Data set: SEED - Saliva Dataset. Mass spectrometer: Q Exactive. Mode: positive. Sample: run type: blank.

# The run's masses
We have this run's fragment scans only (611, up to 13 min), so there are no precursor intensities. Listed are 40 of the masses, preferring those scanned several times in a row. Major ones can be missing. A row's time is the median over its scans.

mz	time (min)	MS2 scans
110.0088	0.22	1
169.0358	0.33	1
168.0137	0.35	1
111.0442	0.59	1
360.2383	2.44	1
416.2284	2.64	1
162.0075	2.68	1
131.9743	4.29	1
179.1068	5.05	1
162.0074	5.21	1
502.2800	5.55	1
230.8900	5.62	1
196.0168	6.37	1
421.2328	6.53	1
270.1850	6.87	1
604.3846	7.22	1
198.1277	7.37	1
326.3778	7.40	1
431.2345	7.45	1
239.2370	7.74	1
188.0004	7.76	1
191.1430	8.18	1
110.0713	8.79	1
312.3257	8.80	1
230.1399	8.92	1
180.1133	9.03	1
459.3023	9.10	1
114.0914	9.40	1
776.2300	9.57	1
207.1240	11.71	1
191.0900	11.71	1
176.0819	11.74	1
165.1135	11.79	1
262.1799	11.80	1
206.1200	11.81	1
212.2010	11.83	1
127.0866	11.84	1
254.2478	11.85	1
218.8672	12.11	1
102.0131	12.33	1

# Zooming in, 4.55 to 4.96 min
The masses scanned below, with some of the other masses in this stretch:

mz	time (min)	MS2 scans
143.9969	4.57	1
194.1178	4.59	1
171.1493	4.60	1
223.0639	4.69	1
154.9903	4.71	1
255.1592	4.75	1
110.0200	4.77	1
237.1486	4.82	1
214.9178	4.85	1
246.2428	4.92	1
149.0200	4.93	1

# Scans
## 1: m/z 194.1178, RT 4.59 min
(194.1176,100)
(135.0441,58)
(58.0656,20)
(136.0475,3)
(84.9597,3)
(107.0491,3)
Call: [M]+ of C11H16NO2; best candidate, uncertain: (4-carboxyphenyl)methyl-trimethylazanium, C[N+](C)(C)Cc1ccc(C(=O)O)cc1. (p = 0.58).
Candidates for C11H16NO2 [M]+, with the chance of each:
- (4-carboxyphenyl)methyl-trimethylazanium, C[N+](C)(C)Cc1ccc(C(=O)O)cc1: 58%
- (3-carboxyphenyl)methyl-trimethylazanium, C[N+](C)(C)Cc1cccc(C(=O)O)c1: 6%
- none of these: 36%
Peak formulas, by exact mass:
- 58.0656: C3H8N+
- 107.0491: C7H7O+
- 135.0441: C8H7O2+
- 194.1176: C11H16NO2+ (precursor)

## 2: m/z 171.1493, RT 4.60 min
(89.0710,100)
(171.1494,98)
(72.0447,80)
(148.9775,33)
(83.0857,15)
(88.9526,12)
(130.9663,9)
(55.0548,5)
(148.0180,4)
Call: Likely formula C9H18N2O ([M+H]+, ion C9H19N2O+). (p = 0.89).
Candidates for C9H18N2O [M+H]+, with the chance of each:
- 3-Cyclohexyl-1,1-dimethylurea, CN(C)C(=O)NC1CCCCC1: 14%
- none of these: 86%
Peak formulas, by exact mass:
- 55.0548: C4H7+
- 72.0447: C3H6NO+
- 83.0857: C6H11+
- 89.0710: C3H9N2O+
- 171.1494: C9H19N2O+ (precursor)

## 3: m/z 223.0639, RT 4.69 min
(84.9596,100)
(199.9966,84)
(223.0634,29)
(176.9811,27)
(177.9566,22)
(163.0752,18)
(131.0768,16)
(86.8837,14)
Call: Likely inorganic or metal-containing ion. This scan alone may not settle the call. (p = 0.78)

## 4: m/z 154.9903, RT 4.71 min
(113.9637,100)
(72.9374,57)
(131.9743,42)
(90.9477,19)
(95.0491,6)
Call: Likely inorganic or metal-containing ion. (p = 0.80)

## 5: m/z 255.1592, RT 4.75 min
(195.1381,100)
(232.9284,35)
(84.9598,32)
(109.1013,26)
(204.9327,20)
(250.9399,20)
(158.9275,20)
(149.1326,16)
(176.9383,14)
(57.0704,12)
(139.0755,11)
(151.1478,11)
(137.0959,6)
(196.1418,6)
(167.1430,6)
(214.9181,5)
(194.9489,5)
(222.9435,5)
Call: Likely formula C14H22O4 ([M+H]+, ion C14H23O4+). (p = 0.89).
Peak formulas, by exact mass:
- 57.0704: C4H9+
- 109.1013: C8H13+
- 137.0959: C9H13O+
- 139.0755: C8H11O2+
- 149.1326: C11H17+
- 151.1478: C11H19+
- 167.1430: C11H19O+
- 195.1381: C12H19O2+

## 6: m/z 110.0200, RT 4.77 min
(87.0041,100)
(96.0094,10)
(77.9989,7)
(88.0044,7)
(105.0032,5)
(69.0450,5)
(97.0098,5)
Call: Likely inorganic or metal-containing ion. This scan alone may not settle the call. (p = 0.89)

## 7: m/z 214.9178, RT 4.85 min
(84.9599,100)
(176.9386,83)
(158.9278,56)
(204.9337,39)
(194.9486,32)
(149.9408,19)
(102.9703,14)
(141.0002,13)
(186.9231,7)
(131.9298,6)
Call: Likely inorganic or metal-containing ion. (p = 0.80)

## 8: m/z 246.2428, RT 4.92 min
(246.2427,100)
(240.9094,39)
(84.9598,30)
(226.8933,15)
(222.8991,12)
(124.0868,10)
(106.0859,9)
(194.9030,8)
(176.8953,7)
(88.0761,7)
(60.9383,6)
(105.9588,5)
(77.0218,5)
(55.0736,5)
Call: Ion formula probably C14H32NO2+.

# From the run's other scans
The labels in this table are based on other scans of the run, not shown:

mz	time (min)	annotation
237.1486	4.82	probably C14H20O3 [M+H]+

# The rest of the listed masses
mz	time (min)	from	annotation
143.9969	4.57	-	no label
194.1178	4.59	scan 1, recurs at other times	tentatively (4-carboxyphenyl)methyl-trimethylazanium, C11H16NO2 [M]+, usually a lab contaminant (perhaps background, or a peak's tail)
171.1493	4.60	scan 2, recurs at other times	probably C9H18N2O [M+H]+ (perhaps background, or a peak's tail)
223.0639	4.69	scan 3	probably an inorganic or metal-containing ion
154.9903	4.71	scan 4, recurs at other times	probably an inorganic or metal-containing ion (perhaps background, or a peak's tail)
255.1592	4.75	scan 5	probably C14H22O4 [M+H]+
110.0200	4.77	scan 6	probably an inorganic or metal-containing ion
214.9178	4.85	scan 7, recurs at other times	probably an inorganic or metal-containing ion (perhaps background, or a peak's tail)
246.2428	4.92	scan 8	tentatively C14H32NO2+
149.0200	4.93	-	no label